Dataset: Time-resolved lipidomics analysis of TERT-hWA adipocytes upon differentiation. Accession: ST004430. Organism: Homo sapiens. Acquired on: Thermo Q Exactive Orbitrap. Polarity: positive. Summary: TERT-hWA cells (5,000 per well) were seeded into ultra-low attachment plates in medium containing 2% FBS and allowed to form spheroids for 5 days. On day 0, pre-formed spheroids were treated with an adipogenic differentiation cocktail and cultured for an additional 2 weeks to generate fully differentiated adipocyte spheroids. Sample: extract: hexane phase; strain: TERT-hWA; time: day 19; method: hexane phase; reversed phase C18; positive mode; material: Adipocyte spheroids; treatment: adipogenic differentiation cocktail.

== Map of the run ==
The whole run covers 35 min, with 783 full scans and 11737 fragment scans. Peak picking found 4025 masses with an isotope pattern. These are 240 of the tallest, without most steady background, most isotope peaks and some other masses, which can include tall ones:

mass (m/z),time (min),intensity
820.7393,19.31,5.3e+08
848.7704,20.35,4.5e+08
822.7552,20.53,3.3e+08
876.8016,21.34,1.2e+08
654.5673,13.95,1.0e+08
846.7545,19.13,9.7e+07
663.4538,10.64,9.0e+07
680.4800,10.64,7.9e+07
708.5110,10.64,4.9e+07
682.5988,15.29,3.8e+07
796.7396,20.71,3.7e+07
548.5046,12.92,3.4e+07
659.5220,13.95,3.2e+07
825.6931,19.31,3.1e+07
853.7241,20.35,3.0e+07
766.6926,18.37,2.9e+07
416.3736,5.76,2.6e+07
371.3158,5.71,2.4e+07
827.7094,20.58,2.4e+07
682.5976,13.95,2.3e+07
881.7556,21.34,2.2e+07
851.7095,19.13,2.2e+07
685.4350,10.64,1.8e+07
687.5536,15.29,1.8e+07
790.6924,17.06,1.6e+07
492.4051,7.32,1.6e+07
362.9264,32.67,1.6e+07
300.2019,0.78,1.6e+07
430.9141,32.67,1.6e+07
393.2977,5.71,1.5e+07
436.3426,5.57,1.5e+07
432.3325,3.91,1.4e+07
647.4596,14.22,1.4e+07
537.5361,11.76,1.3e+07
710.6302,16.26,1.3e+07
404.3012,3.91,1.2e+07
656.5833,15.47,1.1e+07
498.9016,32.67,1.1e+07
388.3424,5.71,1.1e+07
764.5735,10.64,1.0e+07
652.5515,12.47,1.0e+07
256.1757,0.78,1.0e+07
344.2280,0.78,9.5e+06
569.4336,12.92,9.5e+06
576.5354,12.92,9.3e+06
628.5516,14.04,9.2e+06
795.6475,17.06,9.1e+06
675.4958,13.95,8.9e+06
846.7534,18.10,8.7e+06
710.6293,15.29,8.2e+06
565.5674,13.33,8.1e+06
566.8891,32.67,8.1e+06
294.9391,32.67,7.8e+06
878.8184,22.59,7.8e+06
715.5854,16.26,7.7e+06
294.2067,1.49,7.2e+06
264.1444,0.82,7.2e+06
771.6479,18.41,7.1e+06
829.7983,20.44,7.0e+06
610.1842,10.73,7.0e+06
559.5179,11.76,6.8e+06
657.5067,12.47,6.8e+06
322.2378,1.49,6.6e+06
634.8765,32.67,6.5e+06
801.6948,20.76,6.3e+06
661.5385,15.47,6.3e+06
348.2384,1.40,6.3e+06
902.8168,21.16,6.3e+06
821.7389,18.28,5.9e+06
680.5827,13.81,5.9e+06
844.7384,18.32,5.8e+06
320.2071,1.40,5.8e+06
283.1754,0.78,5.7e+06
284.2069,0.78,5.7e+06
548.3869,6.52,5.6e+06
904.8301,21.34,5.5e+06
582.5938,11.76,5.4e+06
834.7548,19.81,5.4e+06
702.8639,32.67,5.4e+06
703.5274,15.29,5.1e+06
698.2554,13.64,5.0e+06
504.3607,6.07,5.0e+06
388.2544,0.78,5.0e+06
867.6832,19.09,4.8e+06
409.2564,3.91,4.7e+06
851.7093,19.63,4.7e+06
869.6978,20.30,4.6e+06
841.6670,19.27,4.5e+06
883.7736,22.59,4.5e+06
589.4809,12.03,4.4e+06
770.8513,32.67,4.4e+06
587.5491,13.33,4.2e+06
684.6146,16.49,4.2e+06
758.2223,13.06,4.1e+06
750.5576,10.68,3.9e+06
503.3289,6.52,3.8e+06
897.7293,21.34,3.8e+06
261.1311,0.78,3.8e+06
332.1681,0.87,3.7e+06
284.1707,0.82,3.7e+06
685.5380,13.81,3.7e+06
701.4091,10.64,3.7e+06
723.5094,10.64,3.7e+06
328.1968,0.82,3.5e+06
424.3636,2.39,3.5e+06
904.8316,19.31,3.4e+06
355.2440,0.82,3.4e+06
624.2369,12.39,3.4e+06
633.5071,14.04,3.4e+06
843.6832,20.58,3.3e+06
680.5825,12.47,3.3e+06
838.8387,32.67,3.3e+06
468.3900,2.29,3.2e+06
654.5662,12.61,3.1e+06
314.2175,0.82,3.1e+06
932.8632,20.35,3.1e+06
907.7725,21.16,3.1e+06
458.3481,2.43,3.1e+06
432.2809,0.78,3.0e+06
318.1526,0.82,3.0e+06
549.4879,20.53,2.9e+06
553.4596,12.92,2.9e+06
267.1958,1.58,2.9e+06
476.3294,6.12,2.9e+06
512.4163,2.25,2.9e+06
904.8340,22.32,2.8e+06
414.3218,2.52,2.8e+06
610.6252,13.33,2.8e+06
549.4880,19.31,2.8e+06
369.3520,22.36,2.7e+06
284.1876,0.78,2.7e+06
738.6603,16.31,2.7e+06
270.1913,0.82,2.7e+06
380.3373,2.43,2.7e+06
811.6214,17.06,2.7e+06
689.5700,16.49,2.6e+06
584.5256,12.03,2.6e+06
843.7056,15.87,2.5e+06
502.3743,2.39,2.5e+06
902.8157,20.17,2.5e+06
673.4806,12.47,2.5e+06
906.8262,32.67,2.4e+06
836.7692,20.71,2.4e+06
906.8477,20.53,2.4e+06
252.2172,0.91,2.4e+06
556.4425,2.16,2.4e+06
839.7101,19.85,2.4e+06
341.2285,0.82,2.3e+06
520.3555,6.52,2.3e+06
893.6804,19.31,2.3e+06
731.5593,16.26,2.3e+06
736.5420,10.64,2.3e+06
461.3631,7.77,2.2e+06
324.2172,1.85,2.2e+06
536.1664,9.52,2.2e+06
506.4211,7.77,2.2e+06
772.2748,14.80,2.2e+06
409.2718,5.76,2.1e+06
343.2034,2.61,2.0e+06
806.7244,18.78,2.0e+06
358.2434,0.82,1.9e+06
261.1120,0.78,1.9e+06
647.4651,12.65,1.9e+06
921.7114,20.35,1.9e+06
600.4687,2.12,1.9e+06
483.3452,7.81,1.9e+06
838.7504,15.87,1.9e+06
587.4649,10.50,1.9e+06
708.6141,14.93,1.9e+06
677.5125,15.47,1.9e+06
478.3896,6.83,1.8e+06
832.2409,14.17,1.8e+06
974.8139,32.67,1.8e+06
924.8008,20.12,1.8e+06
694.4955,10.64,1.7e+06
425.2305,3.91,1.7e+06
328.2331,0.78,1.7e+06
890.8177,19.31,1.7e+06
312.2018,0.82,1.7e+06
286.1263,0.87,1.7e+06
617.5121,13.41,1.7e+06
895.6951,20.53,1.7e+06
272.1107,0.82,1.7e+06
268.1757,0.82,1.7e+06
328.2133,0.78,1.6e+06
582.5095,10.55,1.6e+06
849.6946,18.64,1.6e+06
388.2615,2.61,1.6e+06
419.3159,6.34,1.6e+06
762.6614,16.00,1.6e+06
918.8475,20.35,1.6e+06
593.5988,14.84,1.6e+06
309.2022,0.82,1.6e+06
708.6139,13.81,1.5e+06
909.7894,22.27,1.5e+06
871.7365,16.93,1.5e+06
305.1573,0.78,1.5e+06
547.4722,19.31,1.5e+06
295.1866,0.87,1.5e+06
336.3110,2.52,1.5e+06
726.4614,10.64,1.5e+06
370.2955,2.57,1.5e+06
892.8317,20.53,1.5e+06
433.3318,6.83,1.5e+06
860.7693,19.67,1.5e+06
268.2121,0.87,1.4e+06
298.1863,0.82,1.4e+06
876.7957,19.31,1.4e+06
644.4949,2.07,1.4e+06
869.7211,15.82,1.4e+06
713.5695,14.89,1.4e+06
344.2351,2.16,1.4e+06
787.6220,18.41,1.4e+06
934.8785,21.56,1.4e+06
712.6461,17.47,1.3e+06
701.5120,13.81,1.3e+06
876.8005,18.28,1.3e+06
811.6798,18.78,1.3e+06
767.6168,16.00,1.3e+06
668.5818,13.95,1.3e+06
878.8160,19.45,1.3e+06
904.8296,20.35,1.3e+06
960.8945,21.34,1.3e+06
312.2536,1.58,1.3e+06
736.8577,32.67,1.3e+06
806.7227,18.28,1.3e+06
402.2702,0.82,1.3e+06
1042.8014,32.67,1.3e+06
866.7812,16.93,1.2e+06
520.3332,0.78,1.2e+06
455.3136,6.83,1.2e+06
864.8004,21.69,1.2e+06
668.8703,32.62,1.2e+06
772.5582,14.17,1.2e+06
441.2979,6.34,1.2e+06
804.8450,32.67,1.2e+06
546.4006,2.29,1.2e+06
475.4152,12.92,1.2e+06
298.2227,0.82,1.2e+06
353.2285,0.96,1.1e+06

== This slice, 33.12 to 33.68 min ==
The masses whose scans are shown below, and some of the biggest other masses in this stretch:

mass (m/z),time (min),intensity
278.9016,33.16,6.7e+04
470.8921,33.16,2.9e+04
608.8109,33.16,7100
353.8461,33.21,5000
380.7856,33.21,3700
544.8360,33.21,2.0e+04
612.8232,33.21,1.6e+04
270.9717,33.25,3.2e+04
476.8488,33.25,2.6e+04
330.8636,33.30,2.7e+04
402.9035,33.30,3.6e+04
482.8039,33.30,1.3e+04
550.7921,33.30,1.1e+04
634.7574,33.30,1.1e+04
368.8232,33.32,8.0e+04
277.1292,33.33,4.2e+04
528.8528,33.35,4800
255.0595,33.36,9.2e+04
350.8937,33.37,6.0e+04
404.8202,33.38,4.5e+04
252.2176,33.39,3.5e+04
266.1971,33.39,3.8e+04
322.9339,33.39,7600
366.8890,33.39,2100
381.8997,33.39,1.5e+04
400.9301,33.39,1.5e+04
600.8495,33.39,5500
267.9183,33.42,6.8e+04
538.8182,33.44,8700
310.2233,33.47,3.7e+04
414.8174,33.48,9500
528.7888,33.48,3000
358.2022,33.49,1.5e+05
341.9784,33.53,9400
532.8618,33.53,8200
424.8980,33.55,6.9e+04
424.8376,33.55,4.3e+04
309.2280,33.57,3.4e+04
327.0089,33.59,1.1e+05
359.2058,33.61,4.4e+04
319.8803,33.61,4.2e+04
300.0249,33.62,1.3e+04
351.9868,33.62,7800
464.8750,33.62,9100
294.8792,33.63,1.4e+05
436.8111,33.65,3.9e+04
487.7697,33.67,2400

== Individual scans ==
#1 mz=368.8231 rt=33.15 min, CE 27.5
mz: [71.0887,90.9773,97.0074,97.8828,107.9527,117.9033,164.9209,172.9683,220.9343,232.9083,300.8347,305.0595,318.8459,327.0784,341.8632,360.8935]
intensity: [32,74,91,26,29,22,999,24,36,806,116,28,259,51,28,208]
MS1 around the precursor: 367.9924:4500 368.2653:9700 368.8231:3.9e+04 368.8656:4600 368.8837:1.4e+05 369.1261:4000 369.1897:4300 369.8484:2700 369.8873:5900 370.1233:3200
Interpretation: Likely inorganic or metal-containing ion. Estimated probability 0.80. The spectrum may be mixed.

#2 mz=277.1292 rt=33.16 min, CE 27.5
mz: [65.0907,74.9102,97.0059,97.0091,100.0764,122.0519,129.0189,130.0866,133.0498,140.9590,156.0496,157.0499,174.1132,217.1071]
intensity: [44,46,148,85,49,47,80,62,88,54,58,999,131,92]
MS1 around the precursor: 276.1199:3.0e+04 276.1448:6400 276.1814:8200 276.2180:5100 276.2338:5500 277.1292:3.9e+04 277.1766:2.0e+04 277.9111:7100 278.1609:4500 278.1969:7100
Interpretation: Likely Triethyl citrate, CCOC(=O)CC(O)(CC(=O)OCC)C(=O)OCC (C12H20O7, [M+H]+). Estimated probability 0.82. Likely class: Carboxylic acids and derivatives. A better scan would help confirm this. The spectrum may be mixed.
Chance of each structure for C12H20O7 [M+H]+:
Triethyl citrate, CCOC(=O)CC(O)(CC(=O)OCC)C(=O)OCC (82%)
other (18%)
Annotated peaks:
129.0189 C5H5O4+
133.0498 C5H9O4+
157.0499 C7H9O4+
217.1071 C10H17O5+

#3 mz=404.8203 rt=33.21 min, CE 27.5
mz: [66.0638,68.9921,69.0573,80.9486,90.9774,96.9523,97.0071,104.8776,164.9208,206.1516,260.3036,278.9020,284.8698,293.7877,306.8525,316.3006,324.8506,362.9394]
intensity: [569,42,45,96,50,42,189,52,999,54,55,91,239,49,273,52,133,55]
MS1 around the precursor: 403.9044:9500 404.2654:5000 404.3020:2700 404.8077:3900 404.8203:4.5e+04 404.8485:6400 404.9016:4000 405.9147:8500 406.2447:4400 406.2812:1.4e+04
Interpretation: Likely inorganic or metal-containing ion. Estimated probability 0.80.

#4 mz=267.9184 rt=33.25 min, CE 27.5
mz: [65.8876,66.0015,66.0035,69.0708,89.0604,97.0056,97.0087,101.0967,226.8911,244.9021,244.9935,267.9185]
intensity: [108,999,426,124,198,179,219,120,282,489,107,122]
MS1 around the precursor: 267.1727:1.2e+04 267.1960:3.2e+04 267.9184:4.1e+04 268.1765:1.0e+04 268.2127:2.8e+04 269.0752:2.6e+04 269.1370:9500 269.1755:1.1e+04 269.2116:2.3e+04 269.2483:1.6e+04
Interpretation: Likely inorganic or metal-containing ion. A better scan would help confirm this. Estimated probability 0.78. The spectrum may be mixed.

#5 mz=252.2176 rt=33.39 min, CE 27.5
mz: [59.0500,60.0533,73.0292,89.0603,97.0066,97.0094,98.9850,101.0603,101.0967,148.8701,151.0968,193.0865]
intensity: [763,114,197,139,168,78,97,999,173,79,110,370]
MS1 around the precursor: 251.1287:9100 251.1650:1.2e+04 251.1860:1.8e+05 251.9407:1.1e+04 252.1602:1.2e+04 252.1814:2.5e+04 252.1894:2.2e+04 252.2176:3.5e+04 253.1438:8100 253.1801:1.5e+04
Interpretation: No annotation. The spectrum may be mixed.

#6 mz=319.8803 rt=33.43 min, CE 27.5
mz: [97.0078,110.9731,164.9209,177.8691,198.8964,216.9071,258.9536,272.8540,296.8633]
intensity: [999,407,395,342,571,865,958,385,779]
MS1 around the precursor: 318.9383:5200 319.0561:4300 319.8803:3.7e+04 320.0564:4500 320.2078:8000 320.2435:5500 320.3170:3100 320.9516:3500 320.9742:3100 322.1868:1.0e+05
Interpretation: Likely inorganic or metal-containing ion. Estimated probability 0.80.

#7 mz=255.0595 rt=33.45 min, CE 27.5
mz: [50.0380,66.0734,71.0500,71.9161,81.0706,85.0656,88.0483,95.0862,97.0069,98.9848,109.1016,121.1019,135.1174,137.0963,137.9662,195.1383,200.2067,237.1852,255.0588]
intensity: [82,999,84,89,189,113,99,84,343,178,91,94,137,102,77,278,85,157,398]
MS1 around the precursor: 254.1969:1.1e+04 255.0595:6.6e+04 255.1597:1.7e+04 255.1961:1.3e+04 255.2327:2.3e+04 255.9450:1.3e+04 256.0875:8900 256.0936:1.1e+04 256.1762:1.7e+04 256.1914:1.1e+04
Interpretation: No annotation. The spectrum may be mixed.

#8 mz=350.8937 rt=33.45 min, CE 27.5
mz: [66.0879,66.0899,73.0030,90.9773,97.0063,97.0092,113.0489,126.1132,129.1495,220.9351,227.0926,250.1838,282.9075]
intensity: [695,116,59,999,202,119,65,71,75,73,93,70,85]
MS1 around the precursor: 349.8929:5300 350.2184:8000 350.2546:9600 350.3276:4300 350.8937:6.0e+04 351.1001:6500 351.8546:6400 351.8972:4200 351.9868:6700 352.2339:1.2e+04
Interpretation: Likely inorganic or metal-containing ion. A better scan would help confirm this. Estimated probability 0.78.

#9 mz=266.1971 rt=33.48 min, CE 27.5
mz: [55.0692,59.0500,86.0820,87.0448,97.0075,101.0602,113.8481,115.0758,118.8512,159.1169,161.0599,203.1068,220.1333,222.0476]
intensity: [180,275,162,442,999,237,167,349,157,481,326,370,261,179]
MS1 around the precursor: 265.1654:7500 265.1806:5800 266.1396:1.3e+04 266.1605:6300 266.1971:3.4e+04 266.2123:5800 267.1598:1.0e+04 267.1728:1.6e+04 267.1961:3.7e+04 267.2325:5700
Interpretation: Unknown. The spectrum may be mixed.

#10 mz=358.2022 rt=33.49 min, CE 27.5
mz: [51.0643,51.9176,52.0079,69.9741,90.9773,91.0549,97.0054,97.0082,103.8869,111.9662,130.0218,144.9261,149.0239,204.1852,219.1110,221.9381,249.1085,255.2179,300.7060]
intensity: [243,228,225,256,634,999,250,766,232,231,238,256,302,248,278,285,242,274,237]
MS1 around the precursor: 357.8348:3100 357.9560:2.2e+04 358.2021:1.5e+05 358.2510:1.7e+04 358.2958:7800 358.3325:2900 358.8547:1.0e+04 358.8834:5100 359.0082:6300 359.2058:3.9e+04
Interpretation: Best ion formula, uncertain: C21H28NO4+. A better scan would help confirm this. Much of the strong signal is not assigned to this ion.

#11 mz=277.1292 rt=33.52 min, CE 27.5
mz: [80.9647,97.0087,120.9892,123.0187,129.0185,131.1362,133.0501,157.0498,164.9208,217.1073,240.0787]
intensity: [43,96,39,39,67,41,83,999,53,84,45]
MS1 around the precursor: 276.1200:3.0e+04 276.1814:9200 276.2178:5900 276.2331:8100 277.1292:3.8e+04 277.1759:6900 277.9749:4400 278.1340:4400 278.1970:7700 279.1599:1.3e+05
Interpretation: Likely Triethyl citrate, CCOC(=O)CC(O)(CC(=O)OCC)C(=O)OCC (C12H20O7, [M+H]+). Estimated probability 0.84. Likely class: Carboxylic acids and derivatives.
Chance of each structure for C12H20O7 [M+H]+:
Triethyl citrate, CCOC(=O)CC(O)(CC(=O)OCC)C(=O)OCC (84%)
other (16%)
Annotated peaks:
129.0185 C5H5O4+
133.0501 C5H9O4+
157.0498 C7H9O4+
217.1073 C10H17O5+

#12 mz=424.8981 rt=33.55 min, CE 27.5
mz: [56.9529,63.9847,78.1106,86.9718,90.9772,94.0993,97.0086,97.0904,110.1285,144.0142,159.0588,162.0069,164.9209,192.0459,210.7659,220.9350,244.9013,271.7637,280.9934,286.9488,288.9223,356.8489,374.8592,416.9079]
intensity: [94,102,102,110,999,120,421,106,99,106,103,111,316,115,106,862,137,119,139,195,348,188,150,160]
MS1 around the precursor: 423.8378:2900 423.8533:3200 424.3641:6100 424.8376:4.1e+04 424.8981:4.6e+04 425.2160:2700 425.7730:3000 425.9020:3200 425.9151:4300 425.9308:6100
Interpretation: Likely inorganic or metal-containing ion. Estimated probability 0.80. The spectrum may be mixed.

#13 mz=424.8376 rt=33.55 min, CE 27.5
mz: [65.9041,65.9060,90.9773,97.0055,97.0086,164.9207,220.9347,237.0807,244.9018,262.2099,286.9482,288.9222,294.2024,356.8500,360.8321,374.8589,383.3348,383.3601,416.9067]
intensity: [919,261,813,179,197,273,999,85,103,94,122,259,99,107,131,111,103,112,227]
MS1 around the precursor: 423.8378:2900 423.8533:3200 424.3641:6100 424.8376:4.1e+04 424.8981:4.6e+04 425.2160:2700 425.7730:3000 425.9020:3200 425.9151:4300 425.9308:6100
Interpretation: Likely inorganic or metal-containing ion. Estimated probability 0.80. The spectrum may be mixed.

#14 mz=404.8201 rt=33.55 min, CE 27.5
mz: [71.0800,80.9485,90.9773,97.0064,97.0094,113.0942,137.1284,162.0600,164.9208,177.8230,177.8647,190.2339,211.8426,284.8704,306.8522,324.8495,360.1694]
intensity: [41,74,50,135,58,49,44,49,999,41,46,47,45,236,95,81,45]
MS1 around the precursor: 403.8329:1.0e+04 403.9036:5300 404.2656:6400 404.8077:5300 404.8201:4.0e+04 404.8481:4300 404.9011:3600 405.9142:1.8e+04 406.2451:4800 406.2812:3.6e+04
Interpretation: Likely inorganic or metal-containing ion. Estimated probability 0.80.

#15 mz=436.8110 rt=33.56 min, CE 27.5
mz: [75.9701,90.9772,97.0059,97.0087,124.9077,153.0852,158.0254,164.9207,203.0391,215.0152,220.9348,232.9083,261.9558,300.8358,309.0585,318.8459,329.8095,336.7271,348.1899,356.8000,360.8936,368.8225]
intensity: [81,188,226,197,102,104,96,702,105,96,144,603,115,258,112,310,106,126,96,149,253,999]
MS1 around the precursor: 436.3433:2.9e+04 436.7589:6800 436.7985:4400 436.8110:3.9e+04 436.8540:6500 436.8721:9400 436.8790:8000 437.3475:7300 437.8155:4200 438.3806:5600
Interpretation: Likely inorganic or metal-containing ion. Estimated probability 0.80. The spectrum may be mixed.

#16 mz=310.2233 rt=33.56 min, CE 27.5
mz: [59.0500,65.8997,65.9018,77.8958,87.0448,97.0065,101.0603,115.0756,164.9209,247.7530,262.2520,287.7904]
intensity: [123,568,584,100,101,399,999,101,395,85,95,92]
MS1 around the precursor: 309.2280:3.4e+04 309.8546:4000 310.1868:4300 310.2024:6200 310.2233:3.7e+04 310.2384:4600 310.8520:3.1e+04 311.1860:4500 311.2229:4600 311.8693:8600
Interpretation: Low-mass fragments fit 101.0603 C5H9O2+, 87.0448 C4H7O2+.

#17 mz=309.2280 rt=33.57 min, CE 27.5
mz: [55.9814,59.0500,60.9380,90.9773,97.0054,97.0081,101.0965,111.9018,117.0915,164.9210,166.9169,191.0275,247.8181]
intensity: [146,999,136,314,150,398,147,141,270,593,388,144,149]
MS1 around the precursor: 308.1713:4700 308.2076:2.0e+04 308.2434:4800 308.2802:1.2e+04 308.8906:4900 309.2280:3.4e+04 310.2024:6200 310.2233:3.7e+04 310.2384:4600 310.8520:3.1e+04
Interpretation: [M+H]+ of C15H32O6; best candidate, uncertain: PPG (5), CC(O)COC(C)COC(C)COC(C)COC(C)CO. Much of the strong signal is not assigned to this ion.

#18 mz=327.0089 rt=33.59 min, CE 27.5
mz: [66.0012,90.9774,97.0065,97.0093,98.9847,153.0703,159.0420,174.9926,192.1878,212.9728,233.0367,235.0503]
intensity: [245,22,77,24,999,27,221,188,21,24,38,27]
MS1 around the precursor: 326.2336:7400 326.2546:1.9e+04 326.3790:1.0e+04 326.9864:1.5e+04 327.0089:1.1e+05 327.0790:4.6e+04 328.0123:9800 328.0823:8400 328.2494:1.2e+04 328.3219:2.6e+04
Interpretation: Best ion formula, uncertain: C9H19Cl3O4P+.

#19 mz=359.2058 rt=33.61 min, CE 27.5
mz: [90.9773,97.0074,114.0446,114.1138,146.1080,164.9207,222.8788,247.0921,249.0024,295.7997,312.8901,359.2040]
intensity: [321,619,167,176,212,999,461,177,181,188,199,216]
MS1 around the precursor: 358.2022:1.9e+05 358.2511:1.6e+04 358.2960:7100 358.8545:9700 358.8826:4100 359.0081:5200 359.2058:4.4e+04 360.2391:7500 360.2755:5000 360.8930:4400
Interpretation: Best ion formula, uncertain: C21H28NO4+. What was isolated is the M+1 isotope of that ion.

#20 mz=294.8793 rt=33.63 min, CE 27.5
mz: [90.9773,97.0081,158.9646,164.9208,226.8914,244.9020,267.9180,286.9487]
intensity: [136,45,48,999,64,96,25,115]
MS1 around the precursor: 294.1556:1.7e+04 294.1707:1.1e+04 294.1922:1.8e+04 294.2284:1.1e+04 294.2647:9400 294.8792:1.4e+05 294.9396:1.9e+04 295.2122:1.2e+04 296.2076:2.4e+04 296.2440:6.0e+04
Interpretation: Likely inorganic or metal-containing ion. Estimated probability 0.80.

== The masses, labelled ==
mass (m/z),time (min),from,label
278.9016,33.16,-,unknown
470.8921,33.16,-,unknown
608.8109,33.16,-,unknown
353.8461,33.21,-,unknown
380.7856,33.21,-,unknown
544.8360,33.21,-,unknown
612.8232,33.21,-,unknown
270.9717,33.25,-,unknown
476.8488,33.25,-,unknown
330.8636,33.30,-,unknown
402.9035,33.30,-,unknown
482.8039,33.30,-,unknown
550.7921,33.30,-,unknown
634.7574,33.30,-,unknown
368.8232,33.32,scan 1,probably an inorganic or metal-containing ion
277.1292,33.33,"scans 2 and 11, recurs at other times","likely Triethyl citrate, C12H20O7 [M+H]+ (the spectrum may be mixed), usually a lab contaminant (perhaps background, or a peak's tail)"
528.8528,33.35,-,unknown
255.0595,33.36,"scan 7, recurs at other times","unknown (perhaps background, or a peak's tail)"
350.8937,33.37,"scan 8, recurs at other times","probably an inorganic or metal-containing ion (perhaps background, or a peak's tail)"
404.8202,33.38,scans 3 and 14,probably an inorganic or metal-containing ion
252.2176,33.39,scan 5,unknown
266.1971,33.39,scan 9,unknown
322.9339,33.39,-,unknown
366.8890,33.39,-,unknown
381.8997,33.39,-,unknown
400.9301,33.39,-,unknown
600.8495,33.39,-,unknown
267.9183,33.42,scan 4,probably an inorganic or metal-containing ion
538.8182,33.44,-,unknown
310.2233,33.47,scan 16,unknown
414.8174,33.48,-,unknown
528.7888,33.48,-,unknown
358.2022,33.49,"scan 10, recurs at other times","tentatively C21H28NO4+ (the spectrum may be mixed) (perhaps background, or a peak's tail)"
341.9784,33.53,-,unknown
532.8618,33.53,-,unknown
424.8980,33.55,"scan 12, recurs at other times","probably an inorganic or metal-containing ion (perhaps background, or a peak's tail)"
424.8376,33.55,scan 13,probably an inorganic or metal-containing ion
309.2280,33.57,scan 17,"tentatively PPG (5), C15H32O6 [M+H]+ (the spectrum may be mixed), usually a lab contaminant"
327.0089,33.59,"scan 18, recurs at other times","tentatively C9H19Cl3O4P+ (perhaps background, or a peak's tail)"
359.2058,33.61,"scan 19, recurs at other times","perhaps an isotope peak of C21H28NO4+ (perhaps background, or a peak's tail)"
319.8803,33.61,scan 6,probably an inorganic or metal-containing ion
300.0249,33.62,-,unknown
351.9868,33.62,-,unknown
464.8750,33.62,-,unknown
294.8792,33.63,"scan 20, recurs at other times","probably an inorganic or metal-containing ion (perhaps background, or a peak's tail)"
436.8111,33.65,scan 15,probably an inorganic or metal-containing ion
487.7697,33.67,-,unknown